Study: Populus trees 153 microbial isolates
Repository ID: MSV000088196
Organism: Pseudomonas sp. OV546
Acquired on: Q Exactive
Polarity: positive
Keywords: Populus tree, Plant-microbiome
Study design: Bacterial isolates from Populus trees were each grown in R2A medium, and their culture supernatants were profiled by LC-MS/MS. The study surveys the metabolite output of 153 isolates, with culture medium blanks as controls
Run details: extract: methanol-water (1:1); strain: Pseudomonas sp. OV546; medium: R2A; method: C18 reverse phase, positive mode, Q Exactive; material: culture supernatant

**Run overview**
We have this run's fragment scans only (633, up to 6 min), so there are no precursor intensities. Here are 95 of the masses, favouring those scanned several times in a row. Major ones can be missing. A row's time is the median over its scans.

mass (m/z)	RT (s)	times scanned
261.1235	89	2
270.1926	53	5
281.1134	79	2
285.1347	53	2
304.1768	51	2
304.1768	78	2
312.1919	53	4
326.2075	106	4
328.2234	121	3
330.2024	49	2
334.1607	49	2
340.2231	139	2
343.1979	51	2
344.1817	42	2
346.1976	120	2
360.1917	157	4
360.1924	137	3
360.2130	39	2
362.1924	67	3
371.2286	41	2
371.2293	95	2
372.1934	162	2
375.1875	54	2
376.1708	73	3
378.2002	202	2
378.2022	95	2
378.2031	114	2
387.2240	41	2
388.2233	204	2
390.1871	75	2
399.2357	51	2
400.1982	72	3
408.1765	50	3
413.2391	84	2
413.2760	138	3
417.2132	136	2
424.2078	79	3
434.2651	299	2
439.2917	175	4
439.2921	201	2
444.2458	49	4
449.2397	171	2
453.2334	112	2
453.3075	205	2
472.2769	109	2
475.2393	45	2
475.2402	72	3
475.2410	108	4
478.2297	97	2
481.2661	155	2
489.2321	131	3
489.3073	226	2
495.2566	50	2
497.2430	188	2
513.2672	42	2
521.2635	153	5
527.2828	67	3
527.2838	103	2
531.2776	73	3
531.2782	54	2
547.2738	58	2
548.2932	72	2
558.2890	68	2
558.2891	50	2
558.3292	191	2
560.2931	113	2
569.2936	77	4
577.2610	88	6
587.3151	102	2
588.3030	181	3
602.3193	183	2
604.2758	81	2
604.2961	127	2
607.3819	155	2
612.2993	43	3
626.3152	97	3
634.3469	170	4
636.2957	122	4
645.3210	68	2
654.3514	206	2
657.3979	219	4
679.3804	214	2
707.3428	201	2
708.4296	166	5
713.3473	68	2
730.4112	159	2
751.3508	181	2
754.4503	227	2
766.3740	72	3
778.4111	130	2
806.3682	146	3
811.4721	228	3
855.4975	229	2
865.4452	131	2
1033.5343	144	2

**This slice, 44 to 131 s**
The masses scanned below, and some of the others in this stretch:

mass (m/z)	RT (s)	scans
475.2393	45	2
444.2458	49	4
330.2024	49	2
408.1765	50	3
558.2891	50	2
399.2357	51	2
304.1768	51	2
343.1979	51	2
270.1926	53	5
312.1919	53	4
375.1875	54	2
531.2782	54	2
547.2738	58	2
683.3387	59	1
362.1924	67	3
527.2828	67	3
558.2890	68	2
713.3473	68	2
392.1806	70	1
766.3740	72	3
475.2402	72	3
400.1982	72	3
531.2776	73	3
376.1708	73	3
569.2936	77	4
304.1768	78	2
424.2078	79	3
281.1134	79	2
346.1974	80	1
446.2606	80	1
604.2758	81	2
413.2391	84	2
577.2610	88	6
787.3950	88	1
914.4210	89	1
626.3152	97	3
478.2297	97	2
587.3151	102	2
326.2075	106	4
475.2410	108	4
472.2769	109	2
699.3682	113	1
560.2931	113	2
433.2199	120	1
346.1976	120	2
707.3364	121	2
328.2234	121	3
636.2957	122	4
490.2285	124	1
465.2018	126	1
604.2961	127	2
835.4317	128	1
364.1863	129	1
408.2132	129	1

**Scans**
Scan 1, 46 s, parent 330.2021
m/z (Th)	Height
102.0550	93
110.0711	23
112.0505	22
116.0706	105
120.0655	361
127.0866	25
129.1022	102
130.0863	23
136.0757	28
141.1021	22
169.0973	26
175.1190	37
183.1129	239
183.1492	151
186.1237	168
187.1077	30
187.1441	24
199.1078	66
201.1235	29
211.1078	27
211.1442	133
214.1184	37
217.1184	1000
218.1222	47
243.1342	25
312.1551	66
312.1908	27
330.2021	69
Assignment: [M+H]+ of C15H27N3O5; a weak lead is Ile-Pro-Thr, CCC(C)C(N)C(=O)N1CCCC1C(=O)NC(C(=O)O)C(C)O or something close to it.
Peak assignments:
102.0550 C4H8NO2+
116.0706 C5H10NO2+
183.1129 C9H15N2O2+
183.1492 C10H19N2O+
186.1237 C8H16N3O2+
199.1078 C9H15N2O3+
211.1442 C11H19N2O2+
217.1184 C9H17N2O4+
330.2021 C15H28N3O5+ precursor
Structure candidates for C15H27N3O5 [M+H]+, most likely first:
Ile-Pro-Thr, CCC(C)C(N)C(=O)N1CCCC1C(=O)NC(C(=O)O)C(C)O, p=0.23
Leu-Pro-Thr, CC(C)CC(N)C(=O)N1CCCC1C(=O)NC(C(=O)O)C(C)O, p=0.09
not listed, p=0.68

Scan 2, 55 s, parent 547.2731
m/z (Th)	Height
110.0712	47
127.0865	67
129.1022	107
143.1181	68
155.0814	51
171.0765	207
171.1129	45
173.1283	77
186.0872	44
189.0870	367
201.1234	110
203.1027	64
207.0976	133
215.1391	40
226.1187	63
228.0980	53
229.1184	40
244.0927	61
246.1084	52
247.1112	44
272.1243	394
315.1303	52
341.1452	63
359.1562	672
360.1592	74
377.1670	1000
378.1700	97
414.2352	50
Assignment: C22H39N6O10+; most likely C22H38N6O10 as [M+H]+. No structure assigned.
Peak assignments:
110.0712 C5H8N3+
127.0865 C6H11N2O+
143.1181 C7H15N2O+
155.0814 C7H11N2O2+
171.0765 C7H11N2O3+
171.1129 C8H15N2O2+
173.1283 C8H17N2O2+
186.0872 C7H12N3O3+
189.0870 C7H13N2O4+
201.1234 C9H17N2O3+
203.1027 C8H15N2O4+
207.0976 C7H15N2O5+
226.1187 C10H16N3O3+
228.0980 C9H14N3O4+
229.1184 C10H17N2O4+
244.0927 C9H14N3O5+
246.1084 C9H16N3O5+
247.1112 C18H15O+
272.1243 C11H18N3O5+
315.1303 C12H19N4O6+
359.1562 C14H23N4O7+
377.1670 C14H25N4O8+

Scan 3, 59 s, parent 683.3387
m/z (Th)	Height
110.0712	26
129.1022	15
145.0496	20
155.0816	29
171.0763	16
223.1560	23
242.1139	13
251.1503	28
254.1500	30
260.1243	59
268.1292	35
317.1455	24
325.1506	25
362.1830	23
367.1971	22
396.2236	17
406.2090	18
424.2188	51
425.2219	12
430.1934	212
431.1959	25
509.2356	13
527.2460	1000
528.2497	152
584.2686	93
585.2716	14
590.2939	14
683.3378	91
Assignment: Tentative composition C29H47N8O11+.
Peak assignments:
260.1243 C10H18N3O5+
430.1934 C17H28N5O8+
527.2460 C22H35N6O9+
584.2686 C24H38N7O10+
683.3378 C29H47N8O11+ precursor

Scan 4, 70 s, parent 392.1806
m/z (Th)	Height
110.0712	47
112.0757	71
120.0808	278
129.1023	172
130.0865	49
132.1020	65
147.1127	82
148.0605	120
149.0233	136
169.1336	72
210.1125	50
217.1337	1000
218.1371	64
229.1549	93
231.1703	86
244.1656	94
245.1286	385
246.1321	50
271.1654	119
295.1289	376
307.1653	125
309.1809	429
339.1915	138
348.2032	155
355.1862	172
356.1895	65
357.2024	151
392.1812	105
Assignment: Low-mass fragments fit 169.1336 C9H17N2O+, 147.1127 C6H15N2O2+, 132.1020 C6H14NO2+, 112.0757 C6H10NO+.

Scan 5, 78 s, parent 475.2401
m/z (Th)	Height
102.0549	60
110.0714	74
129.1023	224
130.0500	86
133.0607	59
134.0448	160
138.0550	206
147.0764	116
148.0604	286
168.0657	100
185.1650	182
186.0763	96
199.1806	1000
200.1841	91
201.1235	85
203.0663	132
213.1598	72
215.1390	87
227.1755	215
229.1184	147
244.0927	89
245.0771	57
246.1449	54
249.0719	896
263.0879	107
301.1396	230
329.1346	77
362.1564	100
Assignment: C20H35N4O9+; most likely C20H34N4O9 as [M+H]+. No structure assigned. Likely class: Polypeptides.
Peak assignments:
102.0549 C4H8NO2+
110.0714 C5H8N3+
130.0500 C5H8NO3+
133.0607 C4H9N2O3+
134.0448 C4H8NO4+
138.0550 C7H8NO2+
147.0764 C5H11N2O3+
148.0604 C5H10NO4+
168.0657 C8H10NO3+
185.1650 C10H21N2O+
186.0763 C8H12NO4+
199.1806 C11H23N2O+
201.1235 C9H17N2O3+
203.0663 C7H11N2O5+
213.1598 C11H21N2O2+
215.1390 C10H19N2O3+
227.1755 C12H23N2O2+
229.1184 C10H17N2O4+
244.0927 C9H14N3O5+
245.0771 C9H13N2O6+
246.1449 C10H20N3O4+
249.0719 C8H13N2O7+
263.0879 C9H15N2O7+
301.1396 C13H21N2O6+
329.1346 C14H21N2O7+
362.1564 C14H24N3O8+

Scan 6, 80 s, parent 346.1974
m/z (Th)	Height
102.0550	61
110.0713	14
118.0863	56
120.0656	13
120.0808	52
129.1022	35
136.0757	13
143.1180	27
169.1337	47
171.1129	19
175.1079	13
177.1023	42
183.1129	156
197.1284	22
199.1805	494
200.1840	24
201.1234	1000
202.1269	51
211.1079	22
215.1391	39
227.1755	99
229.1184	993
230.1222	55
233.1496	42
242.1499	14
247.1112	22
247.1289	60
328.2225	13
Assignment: C15H28N3O6+; most likely C15H27N3O6 as [M+H]+. No structure assigned.
Peak assignments:
102.0550 C4H8NO2+
118.0863 C5H12NO2+
169.1337 C9H17N2O+
177.1023 C10H13N2O+
183.1129 C9H15N2O2+
199.1805 C11H23N2O+
201.1234 C9H17N2O3+
227.1755 C12H23N2O2+
229.1184 C10H17N2O4+
233.1496 C10H21N2O4+
247.1289 C10H19N2O5+
Structure candidates for C15H27N3O6 [M+H]+, most likely first:
Glu-Val-Val, CC(C)C(NC(=O)C(NC(=O)C(N)CCC(=O)O)C(C)C)C(=O)O, p=0.10
Val-Glu-Val, CC(C)C(N)C(=O)NC(CCC(=O)O)C(=O)NC(C(=O)O)C(C)C, p=0.05
not listed, p=0.85

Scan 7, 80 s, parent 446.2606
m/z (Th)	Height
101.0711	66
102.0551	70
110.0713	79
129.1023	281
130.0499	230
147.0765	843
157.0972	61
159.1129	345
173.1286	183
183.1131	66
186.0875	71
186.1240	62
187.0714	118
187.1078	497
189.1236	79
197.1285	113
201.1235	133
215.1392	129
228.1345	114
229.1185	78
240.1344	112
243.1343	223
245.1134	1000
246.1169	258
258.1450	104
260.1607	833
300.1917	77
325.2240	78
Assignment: Tentative composition C19H36N5O7+.
Peak assignments:
101.0711 C4H9N2O+
102.0551 C4H8NO2+
110.0713 C5H8N3+
130.0499 C5H8NO3+
147.0765 C5H11N2O3+
157.0972 C7H13N2O2+
159.1129 C7H15N2O2+
173.1286 C8H17N2O2+
183.1131 C9H15N2O2+
186.0875 C7H12N3O3+
186.1240 C8H16N3O2+
187.0714 C7H11N2O4+
187.1078 C8H15N2O3+
189.1236 C8H17N2O3+
197.1285 C10H17N2O2+
201.1235 C9H17N2O3+
215.1392 C10H19N2O3+
228.1345 C10H18N3O3+
229.1185 C10H17N2O4+
240.1344 C11H18N3O3+
243.1343 C11H19N2O4+
245.1134 C10H17N2O5+
258.1450 C11H20N3O4+
260.1607 C11H22N3O4+
300.1917 C14H26N3O4+
325.2240 C16H29N4O3+

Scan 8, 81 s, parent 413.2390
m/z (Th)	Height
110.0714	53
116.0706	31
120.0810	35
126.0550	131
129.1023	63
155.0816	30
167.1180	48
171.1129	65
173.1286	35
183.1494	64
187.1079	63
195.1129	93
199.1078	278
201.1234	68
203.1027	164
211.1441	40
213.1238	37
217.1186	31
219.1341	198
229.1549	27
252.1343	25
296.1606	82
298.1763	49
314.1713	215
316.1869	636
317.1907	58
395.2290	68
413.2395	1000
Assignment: C19H33N4O6+; most likely C19H32N4O6 as [M+H]+. No structure assigned. Likely class: Polypeptides.
Peak assignments:
110.0714 C5H8N3+
116.0706 C5H10NO2+
126.0550 C6H8NO2+
155.0816 C7H11N2O2+
167.1180 C9H15N2O+
171.1129 C8H15N2O2+
173.1286 C8H17N2O2+
183.1494 C10H19N2O+
187.1079 C8H15N2O3+
195.1129 C10H15N2O2+
199.1078 C9H15N2O3+
201.1234 C9H17N2O3+
203.1027 C8H15N2O4+
211.1441 C11H19N2O2+
213.1238 C10H17N2O3+
217.1186 C9H17N2O4+
219.1341 C9H19N2O4+
229.1549 C11H21N2O3+
296.1606 C14H22N3O4+
298.1763 C14H24N3O4+
314.1713 C14H24N3O5+
316.1869 C14H26N3O5+
395.2290 C19H31N4O5+
413.2395 C19H33N4O6+ precursor
Structure candidates for C19H32N4O6 [M+H]+, most likely first:
CC(C)C(NC(=O)C(NC(=O)C1CCCN1C(=O)C1CCCN1)C(C)O)C(=O)O (in silico), p=0.20
not listed, p=0.80

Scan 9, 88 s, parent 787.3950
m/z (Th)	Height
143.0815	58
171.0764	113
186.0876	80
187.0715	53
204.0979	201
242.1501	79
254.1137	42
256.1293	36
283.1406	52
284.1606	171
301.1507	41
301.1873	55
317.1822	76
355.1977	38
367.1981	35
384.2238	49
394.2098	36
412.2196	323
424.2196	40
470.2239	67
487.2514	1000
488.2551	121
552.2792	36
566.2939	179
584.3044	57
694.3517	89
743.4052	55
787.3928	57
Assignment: Low-mass fragments fit 171.0764 C7H11N2O3+, 143.0815 C6H11N2O2+.

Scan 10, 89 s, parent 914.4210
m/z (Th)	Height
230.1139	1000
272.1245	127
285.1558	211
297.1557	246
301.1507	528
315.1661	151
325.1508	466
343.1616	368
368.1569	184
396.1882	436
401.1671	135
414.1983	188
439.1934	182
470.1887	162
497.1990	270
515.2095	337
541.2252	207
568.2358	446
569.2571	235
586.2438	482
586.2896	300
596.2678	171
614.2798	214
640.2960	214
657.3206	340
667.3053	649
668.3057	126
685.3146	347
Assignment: Not annotated.

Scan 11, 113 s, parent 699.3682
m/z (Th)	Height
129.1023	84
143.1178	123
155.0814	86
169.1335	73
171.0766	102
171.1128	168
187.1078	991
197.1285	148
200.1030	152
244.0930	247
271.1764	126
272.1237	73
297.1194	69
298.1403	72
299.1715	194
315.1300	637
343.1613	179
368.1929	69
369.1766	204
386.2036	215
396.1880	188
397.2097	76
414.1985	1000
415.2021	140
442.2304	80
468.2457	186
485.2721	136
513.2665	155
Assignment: Low-mass fragments fit 171.1128 C8H15N2O2+, 171.0766 C7H11N2O3+, 169.1335 C9H17N2O+, 155.0814 C7H11N2O2+, 143.1178 C7H15N2O+. Formula candidates: C39H48FN6O5+ 0.25.

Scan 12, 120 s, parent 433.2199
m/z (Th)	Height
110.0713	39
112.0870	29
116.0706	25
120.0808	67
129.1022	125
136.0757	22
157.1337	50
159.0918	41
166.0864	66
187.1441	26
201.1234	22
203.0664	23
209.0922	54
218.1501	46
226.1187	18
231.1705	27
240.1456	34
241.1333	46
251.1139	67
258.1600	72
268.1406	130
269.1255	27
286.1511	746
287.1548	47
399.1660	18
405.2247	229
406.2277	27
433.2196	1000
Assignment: C20H29N6O5+; most likely C20H28N6O5 as [M+H]+. No structure assigned.
Peak assignments:
110.0713 C5H8N3+
157.1337 C8H17N2O+
159.0918 C10H11N2+
166.0864 C9H12NO2+
209.0922 C10H13N2O3+
218.1501 C9H20N3O3+
240.1456 C10H18N5O2+
241.1333 C15H17N2O+
251.1139 C11H15N4O3+
258.1600 C15H20N3O+
268.1406 C11H18N5O3+
286.1511 C11H20N5O4+
405.2247 C19H29N6O4+
433.2196 C20H29N6O5+ precursor

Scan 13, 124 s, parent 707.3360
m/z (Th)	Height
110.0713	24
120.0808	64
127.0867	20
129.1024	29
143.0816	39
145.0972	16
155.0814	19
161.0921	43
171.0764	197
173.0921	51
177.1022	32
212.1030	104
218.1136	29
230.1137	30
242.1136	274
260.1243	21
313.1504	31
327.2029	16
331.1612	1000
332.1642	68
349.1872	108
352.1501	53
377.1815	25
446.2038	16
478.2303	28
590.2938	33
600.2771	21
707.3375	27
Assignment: Low-mass fragments fit 173.0921 C7H13N2O3+, 171.0764 C7H11N2O3+.

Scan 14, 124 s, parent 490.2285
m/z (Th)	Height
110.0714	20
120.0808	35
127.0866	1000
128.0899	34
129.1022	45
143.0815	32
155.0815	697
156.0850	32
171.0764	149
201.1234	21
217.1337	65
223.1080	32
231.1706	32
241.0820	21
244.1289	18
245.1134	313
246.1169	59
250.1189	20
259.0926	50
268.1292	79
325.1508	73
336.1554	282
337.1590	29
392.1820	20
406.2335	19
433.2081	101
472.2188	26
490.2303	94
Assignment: C23H32N5O7+; most likely C23H31N5O7 as [M+H]+. No structure assigned. Likely class: Polypeptides.
Peak assignments:
127.0866 C6H11N2O+
155.0815 C7H11N2O2+
171.0764 C7H11N2O3+
217.1337 C13H17N2O+
245.1134 C10H17N2O5+
259.0926 C10H15N2O6+
268.1292 C12H18N3O4+
325.1508 C14H21N4O5+
336.1554 C16H22N3O5+
433.2081 C21H29N4O6+
490.2303 C23H32N5O7+ precursor

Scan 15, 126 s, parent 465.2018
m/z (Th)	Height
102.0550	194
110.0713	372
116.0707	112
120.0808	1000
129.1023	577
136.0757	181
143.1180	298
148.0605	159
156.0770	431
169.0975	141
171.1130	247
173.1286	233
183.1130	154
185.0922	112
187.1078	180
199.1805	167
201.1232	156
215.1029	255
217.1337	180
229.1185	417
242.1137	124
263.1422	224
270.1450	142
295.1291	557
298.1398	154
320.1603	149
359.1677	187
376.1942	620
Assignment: Low-mass fragments fit 173.1286 C8H17N2O2+, 171.1130 C8H15N2O2+, 169.0975 C8H13N2O2+, 156.0770 C6H10N3O2+, 148.0605 C5H10NO4+, 143.1180 C7H15N2O+, 116.0707 C5H10NO2+, 110.0713 C5H8N3+, 102.0550 C4H8NO2+. Formula candidates: C18H33N4O8S+ 0.21.

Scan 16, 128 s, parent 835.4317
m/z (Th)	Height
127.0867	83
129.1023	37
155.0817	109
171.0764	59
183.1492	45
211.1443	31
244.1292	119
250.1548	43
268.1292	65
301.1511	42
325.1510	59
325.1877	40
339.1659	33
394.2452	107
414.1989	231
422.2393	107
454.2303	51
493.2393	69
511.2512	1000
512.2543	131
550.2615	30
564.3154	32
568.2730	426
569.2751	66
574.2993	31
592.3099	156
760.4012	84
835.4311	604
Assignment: Tentative composition C37H59N10O12+.
Peak assignments:
127.0867 C6H11N2O+
155.0817 C7H11N2O2+
171.0764 C7H11N2O3+
183.1492 C10H19N2O+
244.1292 C10H18N3O4+
250.1548 C13H20N3O2+
268.1292 C12H18N3O4+
568.2730 C24H38N7O9+
760.4012 C35H54N9O10+
835.4311 C37H59N10O12+ precursor

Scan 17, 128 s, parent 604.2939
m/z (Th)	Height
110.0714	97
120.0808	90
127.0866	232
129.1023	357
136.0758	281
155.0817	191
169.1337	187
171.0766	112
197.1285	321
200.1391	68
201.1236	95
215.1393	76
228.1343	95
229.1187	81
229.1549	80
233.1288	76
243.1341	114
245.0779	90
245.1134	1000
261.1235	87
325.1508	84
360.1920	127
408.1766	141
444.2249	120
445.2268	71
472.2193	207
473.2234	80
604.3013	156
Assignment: Low-mass fragments fit 171.0766 C7H11N2O3+, 169.1337 C9H17N2O+, 155.0817 C7H11N2O2+, 127.0866 C6H11N2O+, 110.0714 C5H8N3+. Formula candidates: C24H42N7O11+ 0.12.

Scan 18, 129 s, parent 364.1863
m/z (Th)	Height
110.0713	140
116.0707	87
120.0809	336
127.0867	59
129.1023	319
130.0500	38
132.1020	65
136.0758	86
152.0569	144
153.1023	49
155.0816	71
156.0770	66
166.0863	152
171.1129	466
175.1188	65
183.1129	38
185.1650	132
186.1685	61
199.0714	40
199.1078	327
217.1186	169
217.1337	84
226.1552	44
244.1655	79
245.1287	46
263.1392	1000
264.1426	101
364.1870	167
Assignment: [M+H]+ of C18H25N3O5; a weak lead is Thr-Pro-Phe, CC(O)C(N)C(=O)N1CCCC1C(=O)NC(Cc1ccccc1)C(=O)O or something close to it.
Peak assignments:
110.0713 C5H8N3+
116.0707 C5H10NO2+
127.0867 C6H11N2O+
132.1020 C6H14NO2+
153.1023 C8H13N2O+
155.0816 C7H11N2O2+
156.0770 C6H10N3O2+
166.0863 C9H12NO2+
171.1129 C8H15N2O2+
185.1650 C10H21N2O+
199.0714 C8H11N2O4+
199.1078 C9H15N2O3+
217.1186 C9H17N2O4+
217.1337 C13H17N2O+
226.1552 C11H20N3O2+
244.1655 C11H22N3O3+
245.1287 C14H17N2O2+
263.1392 C14H19N2O3+
364.1870 C18H26N3O5+ precursor
Structure candidates for C18H25N3O5 [M+H]+, most likely first:
Thr-Pro-Phe, CC(O)C(N)C(=O)N1CCCC1C(=O)NC(Cc1ccccc1)C(=O)O, p=0.29
not listed, p=0.71

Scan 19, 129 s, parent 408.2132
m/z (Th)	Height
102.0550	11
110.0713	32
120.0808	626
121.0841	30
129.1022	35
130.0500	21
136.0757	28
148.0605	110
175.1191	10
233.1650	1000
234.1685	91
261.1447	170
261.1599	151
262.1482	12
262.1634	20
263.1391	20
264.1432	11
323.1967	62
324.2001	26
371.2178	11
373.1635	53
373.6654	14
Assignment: [M+H]+ of C20H29N3O6; a weak lead is Phe-Leu-Glu, CC(C)CC(NC(=O)C(N)Cc1ccccc1)C(=O)NC(CCC(=O)O)C(=O)O or something close to it. Likely class: Polypeptides.
Peak assignments:
148.0605 C5H10NO4+
233.1650 C14H21N2O+
261.1447 C11H21N2O5+
261.1599 C15H21N2O2+
323.1967 C17H27N2O4+
Structure candidates for C20H29N3O6 [M+H]+, most likely first:
Phe-Leu-Glu, CC(C)CC(NC(=O)C(N)Cc1ccccc1)C(=O)NC(CCC(=O)O)C(=O)O, p=0.29
Phe-Ile-Glu, CCC(C)C(NC(=O)C(N)Cc1ccccc1)C(=O)NC(CCC(=O)O)C(=O)O, p=0.11
Ile-Phe-Glu, CCC(C)C(N)C(=O)NC(Cc1ccccc1)C(=O)NC(CCC(=O)O)C(=O)O, p=0.03
not listed, p=0.57

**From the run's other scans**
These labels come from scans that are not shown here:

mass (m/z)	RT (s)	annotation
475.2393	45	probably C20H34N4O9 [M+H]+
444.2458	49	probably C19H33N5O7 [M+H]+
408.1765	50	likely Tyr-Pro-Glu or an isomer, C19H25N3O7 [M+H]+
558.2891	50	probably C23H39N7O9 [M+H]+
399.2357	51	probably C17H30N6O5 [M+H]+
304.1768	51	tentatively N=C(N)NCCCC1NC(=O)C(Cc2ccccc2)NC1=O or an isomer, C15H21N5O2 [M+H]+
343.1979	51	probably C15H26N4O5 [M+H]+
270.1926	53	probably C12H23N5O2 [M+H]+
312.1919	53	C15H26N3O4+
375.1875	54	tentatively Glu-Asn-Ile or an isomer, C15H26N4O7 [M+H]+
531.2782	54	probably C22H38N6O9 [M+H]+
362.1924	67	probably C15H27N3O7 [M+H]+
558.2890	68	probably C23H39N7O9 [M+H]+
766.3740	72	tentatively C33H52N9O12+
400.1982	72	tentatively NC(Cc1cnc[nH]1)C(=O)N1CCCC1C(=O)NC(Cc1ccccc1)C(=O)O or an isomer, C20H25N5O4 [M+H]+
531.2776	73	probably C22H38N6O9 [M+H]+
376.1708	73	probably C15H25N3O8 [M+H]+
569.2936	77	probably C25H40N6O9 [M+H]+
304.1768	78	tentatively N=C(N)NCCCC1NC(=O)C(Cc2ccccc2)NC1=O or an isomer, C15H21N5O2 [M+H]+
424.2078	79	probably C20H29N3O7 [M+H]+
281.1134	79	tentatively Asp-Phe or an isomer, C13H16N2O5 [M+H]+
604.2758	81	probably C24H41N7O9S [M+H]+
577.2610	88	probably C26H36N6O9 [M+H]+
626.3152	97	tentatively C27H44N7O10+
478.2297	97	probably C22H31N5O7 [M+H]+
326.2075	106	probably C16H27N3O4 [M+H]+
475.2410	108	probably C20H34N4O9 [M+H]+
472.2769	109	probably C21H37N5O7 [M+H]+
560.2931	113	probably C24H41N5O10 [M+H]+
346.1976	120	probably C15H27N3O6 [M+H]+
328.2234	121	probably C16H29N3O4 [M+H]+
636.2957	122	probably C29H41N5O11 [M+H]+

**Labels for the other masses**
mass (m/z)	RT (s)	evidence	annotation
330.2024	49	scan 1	tentatively Ile-Pro-Thr or an isomer, C15H27N3O5 [M+H]+
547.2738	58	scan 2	probably C22H38N6O10 [M+H]+
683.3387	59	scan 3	tentatively C29H47N8O11+
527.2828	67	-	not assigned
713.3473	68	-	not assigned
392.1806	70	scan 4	not assigned
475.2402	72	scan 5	probably C20H34N4O9 [M+H]+
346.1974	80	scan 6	probably C15H27N3O6 [M+H]+
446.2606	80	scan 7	tentatively C19H36N5O7+
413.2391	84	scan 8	probably C19H32N4O6 [M+H]+
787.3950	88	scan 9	not assigned
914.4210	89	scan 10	not assigned
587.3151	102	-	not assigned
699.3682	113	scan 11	not assigned
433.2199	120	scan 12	probably C20H28N6O5 [M+H]+
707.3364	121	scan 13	not assigned
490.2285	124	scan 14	probably C23H31N5O7 [M+H]+
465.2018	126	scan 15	not assigned
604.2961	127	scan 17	not assigned
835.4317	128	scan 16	tentatively C37H59N10O12+
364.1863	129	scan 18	tentatively Thr-Pro-Phe or an isomer, C18H25N3O5 [M+H]+
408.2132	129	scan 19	tentatively Phe-Leu-Glu or an isomer, C20H29N3O6 [M+H]+